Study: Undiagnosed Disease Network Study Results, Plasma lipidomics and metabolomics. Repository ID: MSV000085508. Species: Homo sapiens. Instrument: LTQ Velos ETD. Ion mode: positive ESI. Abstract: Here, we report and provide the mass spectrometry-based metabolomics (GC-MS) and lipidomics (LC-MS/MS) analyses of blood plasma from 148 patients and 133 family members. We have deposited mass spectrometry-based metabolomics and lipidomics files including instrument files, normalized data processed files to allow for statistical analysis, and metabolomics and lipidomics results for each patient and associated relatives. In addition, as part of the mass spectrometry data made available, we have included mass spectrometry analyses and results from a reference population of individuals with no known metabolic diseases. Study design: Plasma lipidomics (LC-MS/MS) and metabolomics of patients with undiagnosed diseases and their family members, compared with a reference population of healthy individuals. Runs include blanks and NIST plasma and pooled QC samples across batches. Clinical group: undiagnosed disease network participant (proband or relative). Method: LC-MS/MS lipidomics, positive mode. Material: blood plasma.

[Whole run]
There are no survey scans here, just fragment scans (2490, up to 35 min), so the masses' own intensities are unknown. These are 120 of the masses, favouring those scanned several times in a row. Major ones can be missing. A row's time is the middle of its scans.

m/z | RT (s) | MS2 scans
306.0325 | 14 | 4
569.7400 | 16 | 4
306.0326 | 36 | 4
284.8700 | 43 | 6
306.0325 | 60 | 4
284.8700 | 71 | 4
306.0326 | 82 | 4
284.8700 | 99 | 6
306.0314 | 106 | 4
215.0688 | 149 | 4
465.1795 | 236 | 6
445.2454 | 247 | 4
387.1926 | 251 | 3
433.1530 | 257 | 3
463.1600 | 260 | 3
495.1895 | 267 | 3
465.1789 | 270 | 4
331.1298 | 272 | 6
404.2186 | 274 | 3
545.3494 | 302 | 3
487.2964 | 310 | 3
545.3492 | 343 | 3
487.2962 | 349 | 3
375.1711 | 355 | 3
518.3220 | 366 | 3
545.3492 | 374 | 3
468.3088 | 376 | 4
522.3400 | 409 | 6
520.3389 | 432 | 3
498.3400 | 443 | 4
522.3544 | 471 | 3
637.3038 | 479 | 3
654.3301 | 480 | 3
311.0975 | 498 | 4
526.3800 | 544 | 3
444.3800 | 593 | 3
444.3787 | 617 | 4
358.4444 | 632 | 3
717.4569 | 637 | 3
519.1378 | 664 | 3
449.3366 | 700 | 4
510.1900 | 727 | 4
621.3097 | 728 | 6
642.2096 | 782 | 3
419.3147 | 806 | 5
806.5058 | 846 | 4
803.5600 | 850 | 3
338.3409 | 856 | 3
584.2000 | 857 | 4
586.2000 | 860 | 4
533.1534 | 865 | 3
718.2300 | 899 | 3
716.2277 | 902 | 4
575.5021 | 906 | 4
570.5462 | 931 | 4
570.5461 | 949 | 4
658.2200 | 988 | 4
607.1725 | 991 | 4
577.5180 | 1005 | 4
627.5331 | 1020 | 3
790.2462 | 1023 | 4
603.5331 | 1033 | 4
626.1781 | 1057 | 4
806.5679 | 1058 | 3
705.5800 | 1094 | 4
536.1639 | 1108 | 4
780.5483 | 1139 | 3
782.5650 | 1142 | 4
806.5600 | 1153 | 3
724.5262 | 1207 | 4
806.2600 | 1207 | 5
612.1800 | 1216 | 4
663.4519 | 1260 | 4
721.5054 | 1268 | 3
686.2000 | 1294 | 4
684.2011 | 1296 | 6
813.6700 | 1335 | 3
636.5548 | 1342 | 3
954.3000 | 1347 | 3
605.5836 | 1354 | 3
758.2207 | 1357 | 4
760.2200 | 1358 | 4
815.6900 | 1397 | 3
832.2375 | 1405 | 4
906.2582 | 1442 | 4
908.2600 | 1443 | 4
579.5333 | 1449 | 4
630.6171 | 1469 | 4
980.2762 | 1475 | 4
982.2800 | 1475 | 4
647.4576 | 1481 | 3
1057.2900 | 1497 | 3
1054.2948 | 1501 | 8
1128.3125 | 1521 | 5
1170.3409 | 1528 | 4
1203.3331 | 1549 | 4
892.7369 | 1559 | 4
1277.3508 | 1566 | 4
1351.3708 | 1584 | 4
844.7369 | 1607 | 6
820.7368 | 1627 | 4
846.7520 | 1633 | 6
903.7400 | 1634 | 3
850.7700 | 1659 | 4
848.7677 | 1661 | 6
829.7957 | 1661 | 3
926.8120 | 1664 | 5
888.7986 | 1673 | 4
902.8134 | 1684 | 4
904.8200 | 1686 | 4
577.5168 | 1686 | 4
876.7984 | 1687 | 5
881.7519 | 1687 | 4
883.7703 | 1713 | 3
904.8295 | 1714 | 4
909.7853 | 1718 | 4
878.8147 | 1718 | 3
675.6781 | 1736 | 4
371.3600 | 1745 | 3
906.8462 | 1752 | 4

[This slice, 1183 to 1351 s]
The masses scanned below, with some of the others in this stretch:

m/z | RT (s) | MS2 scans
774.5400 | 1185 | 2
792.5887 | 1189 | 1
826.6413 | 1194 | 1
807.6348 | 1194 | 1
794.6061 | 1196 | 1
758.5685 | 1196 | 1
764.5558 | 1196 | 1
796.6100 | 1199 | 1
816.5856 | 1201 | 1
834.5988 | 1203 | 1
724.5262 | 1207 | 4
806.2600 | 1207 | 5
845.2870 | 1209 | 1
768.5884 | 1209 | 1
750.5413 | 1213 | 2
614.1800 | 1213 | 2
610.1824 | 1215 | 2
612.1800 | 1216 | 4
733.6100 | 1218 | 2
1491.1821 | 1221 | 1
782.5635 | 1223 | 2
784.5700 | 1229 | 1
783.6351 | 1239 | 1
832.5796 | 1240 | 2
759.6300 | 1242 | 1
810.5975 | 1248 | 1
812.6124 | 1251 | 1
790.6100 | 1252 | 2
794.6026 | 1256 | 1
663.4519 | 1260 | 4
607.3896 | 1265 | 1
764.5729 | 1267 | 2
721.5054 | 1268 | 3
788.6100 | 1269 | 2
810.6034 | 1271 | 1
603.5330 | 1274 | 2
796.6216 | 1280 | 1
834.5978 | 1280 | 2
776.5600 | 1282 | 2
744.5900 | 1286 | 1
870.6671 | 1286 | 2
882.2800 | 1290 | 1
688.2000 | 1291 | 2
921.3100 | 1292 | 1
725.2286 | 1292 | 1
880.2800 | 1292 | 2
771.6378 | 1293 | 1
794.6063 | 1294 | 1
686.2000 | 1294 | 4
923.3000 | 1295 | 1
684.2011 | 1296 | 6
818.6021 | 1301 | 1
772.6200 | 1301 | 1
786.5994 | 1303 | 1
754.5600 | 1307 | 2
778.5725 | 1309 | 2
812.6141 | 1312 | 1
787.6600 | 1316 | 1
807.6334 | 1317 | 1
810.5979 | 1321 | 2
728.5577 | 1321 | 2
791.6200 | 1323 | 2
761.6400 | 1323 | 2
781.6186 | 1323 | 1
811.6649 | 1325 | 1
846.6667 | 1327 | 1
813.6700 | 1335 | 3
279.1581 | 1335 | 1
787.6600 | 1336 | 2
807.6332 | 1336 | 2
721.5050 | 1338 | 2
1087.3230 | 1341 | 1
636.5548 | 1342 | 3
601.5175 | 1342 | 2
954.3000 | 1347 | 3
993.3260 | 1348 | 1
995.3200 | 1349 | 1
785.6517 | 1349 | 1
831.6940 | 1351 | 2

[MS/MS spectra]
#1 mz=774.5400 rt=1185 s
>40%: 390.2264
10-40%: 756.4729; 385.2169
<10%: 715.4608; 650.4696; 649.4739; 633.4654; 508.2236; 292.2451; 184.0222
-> Ion formula C45H77NO7P+; adduct and structure open. A better scan would help confirm this.

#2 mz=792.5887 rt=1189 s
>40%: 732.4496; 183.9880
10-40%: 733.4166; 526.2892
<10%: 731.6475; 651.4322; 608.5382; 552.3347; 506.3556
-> Best ion formula, uncertain: C46H83NO7P+.

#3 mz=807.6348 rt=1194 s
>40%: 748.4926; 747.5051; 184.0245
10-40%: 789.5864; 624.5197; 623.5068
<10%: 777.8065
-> Best ion formula, uncertain: C47H88N2O6P+. A better scan would help confirm this. Some main peaks are unassigned, so the spectrum may be mixed.

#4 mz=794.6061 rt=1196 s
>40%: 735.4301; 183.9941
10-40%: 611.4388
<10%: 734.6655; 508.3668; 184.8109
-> Best ion formula, uncertain: C46H85NO7P+. A better scan would help confirm this.

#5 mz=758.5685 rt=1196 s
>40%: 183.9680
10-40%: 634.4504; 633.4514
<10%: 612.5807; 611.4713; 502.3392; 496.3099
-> Best ion formula, uncertain: C42H81NO8P+. A better scan would help confirm this. Some main peaks are unassigned, so the spectrum may be mixed.

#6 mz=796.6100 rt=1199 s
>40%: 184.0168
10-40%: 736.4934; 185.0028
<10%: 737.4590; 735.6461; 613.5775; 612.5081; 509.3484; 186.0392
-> Best ion formula, uncertain: C46H85NO7P+. What was isolated is the M+2 isotope of that ion.

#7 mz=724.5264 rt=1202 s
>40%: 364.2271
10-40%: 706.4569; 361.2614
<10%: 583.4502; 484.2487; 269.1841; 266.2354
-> A weak lead: PE 36:3, C41H76NO8P, [M+H-H2O]+. A better scan would help confirm this.
Peak assignments: m/z 364.2271 C24H30NO2+; m/z 361.2614 C22H35NO3+•

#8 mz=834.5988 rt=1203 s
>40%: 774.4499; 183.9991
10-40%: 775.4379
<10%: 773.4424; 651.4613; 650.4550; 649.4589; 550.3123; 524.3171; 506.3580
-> Best ion formula, uncertain: C48H85NO8P+. A better scan would help confirm this.

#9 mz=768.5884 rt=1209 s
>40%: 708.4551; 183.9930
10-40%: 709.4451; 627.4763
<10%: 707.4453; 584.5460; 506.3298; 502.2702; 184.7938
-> Best ion formula, uncertain: C44H83NO7P+. A better scan would help confirm this.

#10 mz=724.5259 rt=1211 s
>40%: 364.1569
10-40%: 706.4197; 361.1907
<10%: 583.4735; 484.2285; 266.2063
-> A weak lead: PE 36:3, C41H76NO8P, [M+H-H2O]+.

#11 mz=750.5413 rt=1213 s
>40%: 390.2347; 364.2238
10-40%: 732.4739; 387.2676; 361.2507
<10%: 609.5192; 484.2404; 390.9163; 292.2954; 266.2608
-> Likely the lipid PE 38:4 (C43H78NO8P, [M+H-H2O]+).
Peak assignments: m/z 387.2676 C28H35O+; m/z 364.2238 C17H35NO5P+

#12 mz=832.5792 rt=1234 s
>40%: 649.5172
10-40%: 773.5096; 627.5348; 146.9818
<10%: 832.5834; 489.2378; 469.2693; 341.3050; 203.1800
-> A weak lead: PC 38:4, C46H84NO8P, [M+Na]+.
Peak assignments: m/z 832.5834 precursor; m/z 773.5096 C43H75NaO8P+ (loss of C3H9N); m/z 627.5348 C41H71O4+; m/z 489.2378 C25H39NaO6P+; m/z 341.3050 C21H41O3+; m/z 146.9818 C2H5NaO4P+

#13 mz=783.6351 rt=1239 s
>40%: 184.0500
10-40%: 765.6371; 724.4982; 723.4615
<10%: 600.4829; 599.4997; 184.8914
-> Likely the lipid SM 40:3;O2 (C45H87N2O6P, [M+H]+). A better scan would help confirm this.

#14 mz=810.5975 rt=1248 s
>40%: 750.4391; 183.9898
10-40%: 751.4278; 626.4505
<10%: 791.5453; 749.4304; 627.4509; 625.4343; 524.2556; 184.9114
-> Ion formula C46H85NO8P+; adduct and structure open. A better scan would help confirm this. Some main peaks are unassigned, so the spectrum may be mixed.

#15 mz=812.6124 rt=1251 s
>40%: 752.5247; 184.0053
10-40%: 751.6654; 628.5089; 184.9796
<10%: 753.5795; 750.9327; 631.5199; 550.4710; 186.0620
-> Best ion formula, uncertain: C46H87NO8P+. A better scan would help confirm this. Some main peaks are unassigned, so the spectrum may be mixed.

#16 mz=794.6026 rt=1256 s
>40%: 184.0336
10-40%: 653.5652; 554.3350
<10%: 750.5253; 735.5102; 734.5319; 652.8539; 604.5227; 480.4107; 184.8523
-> Best ion formula, uncertain: C46H85NO7P+. This ion alone may not settle the call. Some main peaks are unassigned, so the spectrum may be mixed.

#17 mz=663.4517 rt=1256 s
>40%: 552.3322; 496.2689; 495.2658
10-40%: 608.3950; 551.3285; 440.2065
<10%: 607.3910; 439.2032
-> [M+H]+ of C42H63O4P, probably Tris(2,4-di-tert-butylphenyl)phosphate, CC(C)(C)c1ccc(OP(=O)(Oc2ccc(C(C)(C)C)cc2C(C)(C)C)Oc2ccc(C(C)(C)C)cc2C(C)(C)C)c(C(C)(C)C)c1.

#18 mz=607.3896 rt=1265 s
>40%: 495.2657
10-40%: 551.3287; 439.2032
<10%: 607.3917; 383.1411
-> C38H56O4P+; most likely C38H55O4P as [M+H]+. No structure assigned.
Possible structures for C38H55O4P [M+H]+ (probability): 0.16 CC(C)(C)c1ccc(OP(=O)(Oc2ccc(C(C)(C)C)cc2C(C)(C)C)Oc2ccc(C(C)(C)C)cc2C(C)(C)C)cc1 (in silico); 0.04 (2-tert-butylphenyl) bis(2,4-ditert-butylphenyl) phosphate, CC(C)(C)c1ccc(OP(=O)(Oc2ccccc2C(C)(C)C)Oc2ccc(C(C)(C)C)cc2C(C)(C)C)c(C(C)(C)C)c1; 0.80 not listed
Peak assignments: m/z 607.3917 precursor; m/z 551.3287 C34H48O4P+ (loss of C4H8); m/z 495.2657 C30H40O4P+ (loss of C8H16); m/z 439.2032 C26H32O4P+ (loss of C12H24)

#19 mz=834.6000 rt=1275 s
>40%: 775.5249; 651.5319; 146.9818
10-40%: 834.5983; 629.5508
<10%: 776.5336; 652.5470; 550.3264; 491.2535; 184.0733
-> Best ion formula, uncertain: C46H86NNaO8P+.
Peak assignments: m/z 834.5983 precursor; m/z 775.5249 C43H77NaO8P+ (loss of C3H9N); m/z 629.5508 C41H73O4+; m/z 146.9818 C2H5NaO4P+

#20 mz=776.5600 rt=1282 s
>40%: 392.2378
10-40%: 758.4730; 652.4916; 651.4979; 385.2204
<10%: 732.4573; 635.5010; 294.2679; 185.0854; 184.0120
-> Ion formula C45H79NO7P+; adduct and structure open. A better scan would help confirm this.
Peak assignments: m/z 392.2378 C29H30N+

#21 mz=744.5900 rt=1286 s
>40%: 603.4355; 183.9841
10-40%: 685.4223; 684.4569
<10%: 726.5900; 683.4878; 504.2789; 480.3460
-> Best ion formula, uncertain: C42H83NO7P+. A better scan would help confirm this. Some main peaks are unassigned, so the spectrum may be mixed.

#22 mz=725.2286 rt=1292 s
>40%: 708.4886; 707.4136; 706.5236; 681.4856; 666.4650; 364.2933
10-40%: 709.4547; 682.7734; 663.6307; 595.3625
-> Best ion formula, uncertain: C33H41O18+. A better scan would help confirm this. Some main peaks are unassigned, so the spectrum may be mixed.

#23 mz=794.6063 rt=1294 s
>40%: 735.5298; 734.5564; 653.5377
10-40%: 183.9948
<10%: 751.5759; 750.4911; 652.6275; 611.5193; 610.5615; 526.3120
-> Best ion formula, uncertain: C46H85NO7P+. A better scan would help confirm this.
Peak assignments: m/z 735.5298 C43H76O7P+ (loss of C3H9N); m/z 653.5377 C42H71NO4+•

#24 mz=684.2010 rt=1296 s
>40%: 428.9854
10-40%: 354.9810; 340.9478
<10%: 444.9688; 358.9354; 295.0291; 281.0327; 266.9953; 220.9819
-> Likely siloxane background ion. A better scan would help confirm this.

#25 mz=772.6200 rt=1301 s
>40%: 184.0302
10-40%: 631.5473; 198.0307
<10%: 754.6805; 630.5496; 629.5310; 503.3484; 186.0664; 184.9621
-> A weak lead: PC O-36:2, C44H86NO7P, [M+H]+.
Peak assignments: m/z 198.0307 C8H9NO3P+

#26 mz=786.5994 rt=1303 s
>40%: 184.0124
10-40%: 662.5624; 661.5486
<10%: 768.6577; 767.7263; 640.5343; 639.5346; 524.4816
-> Best ion formula, uncertain: C44H85NO8P+. Likely class: Glycerophospholipids. A better scan would help confirm this.
Peak assignments: m/z 662.5624 C41H77NO3P+ (loss of C3H8O5)

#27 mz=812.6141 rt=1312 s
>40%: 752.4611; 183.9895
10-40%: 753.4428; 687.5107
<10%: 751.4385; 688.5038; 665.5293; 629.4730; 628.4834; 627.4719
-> Best ion formula, uncertain: C46H87NO8P+. A better scan would help confirm this. Some main peaks are unassigned, so the spectrum may be mixed.

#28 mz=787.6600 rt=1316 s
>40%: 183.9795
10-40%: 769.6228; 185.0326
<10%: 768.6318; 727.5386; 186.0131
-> Best ion formula, uncertain: C45H90N2O6P+. What was isolated is the M+2 isotope of that ion.

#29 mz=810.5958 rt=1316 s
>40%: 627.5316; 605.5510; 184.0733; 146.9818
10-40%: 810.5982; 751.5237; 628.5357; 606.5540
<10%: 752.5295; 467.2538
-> Ion formula C44H86NNaO8P+; adduct and structure open. A better scan would help confirm this.
Peak assignments: m/z 810.5982 precursor; m/z 751.5237 C41H77NaO8P+ (loss of C3H9N); m/z 605.5510 C39H73O4+; m/z 467.2538 C23H41NaO6P+; m/z 146.9818 C2H5NaO4P+

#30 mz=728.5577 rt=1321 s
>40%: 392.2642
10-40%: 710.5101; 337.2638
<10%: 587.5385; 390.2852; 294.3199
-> Best ion formula, uncertain: C41H79NO7P+.

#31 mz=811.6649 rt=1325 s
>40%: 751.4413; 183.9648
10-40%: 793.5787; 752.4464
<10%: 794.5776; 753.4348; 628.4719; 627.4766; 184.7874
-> Best ion formula, uncertain: C47H92N2O6P+. A better scan would help confirm this. Some main peaks are unassigned, so the spectrum may be mixed.

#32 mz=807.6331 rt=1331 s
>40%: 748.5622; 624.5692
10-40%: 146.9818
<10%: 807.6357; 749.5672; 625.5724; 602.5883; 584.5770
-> A weak lead: SM 40:2;O2, C45H89N2O6P, [M+Na]+.
Peak assignments: m/z 807.6357 precursor; m/z 748.5622 C42H80NNaO6P+ (loss of C3H9N); m/z 146.9818 C2H5NaO4P+

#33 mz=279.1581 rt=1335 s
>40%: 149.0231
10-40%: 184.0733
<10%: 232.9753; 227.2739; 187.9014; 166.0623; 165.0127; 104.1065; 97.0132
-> C16H23O4+; most likely C16H22O4 as [M+H]+. No structure assigned.
Peak assignments: m/z 149.0231 C8H5O3+ (loss of C8H18O)

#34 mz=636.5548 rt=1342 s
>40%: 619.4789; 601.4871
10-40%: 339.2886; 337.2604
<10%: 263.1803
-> Best ion formula, uncertain: C39H74NO5+. A better scan would help confirm this. Some main peaks are unassigned, so the spectrum may be mixed.

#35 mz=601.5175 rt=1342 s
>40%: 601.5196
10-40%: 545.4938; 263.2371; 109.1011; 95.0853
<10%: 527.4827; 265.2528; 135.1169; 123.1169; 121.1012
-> Best ion formula, uncertain: C39H69O4+.
Peak assignments: m/z 601.5196 precursor; m/z 545.4938 C36H65O3+ (loss of C3H4O); m/z 527.4827 C36H63O2+ (loss of C3H6O2); m/z 265.2528 C18H33O+; m/z 263.2371 C18H31O+; m/z 135.1169 C10H15+; m/z 123.1169 C9H15+; m/z 121.1012 C9H13+; m/z 109.1011 C8H13+; m/z 95.0853 C7H11+

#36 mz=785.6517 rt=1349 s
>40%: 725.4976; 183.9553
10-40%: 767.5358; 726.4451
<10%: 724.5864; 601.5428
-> Best ion formula, uncertain: C45H90N2O6P+.

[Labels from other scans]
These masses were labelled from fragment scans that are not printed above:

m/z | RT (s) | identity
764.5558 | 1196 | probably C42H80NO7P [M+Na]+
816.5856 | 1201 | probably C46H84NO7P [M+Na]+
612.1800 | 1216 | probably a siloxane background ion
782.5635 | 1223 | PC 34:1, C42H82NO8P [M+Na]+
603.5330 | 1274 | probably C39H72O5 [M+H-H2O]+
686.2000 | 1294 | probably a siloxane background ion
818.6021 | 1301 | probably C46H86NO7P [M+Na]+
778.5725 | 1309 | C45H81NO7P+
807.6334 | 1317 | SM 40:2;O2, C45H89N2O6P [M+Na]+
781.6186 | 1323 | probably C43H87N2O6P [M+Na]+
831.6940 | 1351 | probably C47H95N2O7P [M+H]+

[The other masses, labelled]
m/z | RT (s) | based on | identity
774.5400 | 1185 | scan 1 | probably C45H77NO7P+
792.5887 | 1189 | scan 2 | tentatively C46H83NO7P+
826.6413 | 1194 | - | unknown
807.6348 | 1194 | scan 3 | tentatively C47H88N2O6P+ (the spectrum may be mixed)
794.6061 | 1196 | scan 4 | tentatively C46H85NO7P+
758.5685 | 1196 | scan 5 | tentatively C42H81NO8P+ (the spectrum may be mixed)
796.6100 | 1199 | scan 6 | perhaps an isotope peak of C46H85NO7P+
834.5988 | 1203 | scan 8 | tentatively C48H85NO8P+
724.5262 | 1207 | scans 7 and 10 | tentatively PE 36:3, C41H76NO8P [M+H-H2O]+
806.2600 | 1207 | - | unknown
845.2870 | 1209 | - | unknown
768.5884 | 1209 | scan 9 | tentatively C44H83NO7P+
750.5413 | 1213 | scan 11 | likely PE 38:4, C43H78NO8P [M+H-H2O]+
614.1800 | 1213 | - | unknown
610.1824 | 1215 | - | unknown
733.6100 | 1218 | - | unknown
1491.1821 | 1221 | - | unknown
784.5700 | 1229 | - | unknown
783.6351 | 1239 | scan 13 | likely SM 40:3;O2, C45H87N2O6P [M+H]+
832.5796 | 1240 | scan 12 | tentatively PC 38:4, C46H84NO8P [M+Na]+
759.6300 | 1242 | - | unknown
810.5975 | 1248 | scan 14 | probably C46H85NO8P+ (the spectrum may be mixed)
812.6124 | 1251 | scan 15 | tentatively C46H87NO8P+ (the spectrum may be mixed)
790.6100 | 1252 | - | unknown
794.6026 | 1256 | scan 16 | tentatively C46H85NO7P+ (the spectrum may be mixed)
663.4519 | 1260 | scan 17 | likely Tris(2,4-di-tert-butylphenyl)phosphate, C42H63O4P [M+H]+, usually a lab contaminant
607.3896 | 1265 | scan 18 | probably C38H55O4P [M+H]+
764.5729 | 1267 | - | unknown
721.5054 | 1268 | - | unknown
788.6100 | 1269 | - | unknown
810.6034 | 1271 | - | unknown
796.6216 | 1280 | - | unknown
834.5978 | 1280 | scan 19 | tentatively C46H86NNaO8P+
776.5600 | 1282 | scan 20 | probably C45H79NO7P+
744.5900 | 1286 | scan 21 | tentatively C42H83NO7P+ (the spectrum may be mixed)
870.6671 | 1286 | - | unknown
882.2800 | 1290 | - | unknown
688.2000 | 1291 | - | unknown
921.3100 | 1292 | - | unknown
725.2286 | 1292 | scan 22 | tentatively C33H41O18+ (the spectrum may be mixed)
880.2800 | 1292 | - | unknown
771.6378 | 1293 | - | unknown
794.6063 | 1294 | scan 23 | tentatively C46H85NO7P+
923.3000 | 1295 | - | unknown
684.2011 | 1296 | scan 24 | probably a siloxane background ion
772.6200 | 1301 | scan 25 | tentatively PC O-36:2, C44H86NO7P [M+H]+
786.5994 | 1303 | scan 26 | tentatively C44H85NO8P+
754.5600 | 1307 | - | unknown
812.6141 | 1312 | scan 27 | tentatively C46H87NO8P+ (the spectrum may be mixed)
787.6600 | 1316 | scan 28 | perhaps an isotope peak of C45H90N2O6P+
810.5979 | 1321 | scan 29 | probably C44H86NNaO8P+
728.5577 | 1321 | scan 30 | tentatively C41H79NO7P+
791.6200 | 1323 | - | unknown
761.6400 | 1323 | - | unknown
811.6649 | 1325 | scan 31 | tentatively C47H92N2O6P+ (the spectrum may be mixed)
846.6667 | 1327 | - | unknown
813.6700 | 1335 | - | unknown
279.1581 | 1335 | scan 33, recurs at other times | probably C16H22O4 [M+H]+ (perhaps background, or a peak's tail)
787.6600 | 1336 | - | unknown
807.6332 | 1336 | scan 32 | tentatively SM 40:2;O2, C45H89N2O6P [M+Na]+
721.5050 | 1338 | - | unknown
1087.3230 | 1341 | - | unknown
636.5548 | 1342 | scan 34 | tentatively C39H74NO5+ (the spectrum may be mixed)
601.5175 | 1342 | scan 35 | tentatively C39H69O4+
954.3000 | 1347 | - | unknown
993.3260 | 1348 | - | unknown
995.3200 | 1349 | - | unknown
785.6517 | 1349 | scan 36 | tentatively C45H90N2O6P+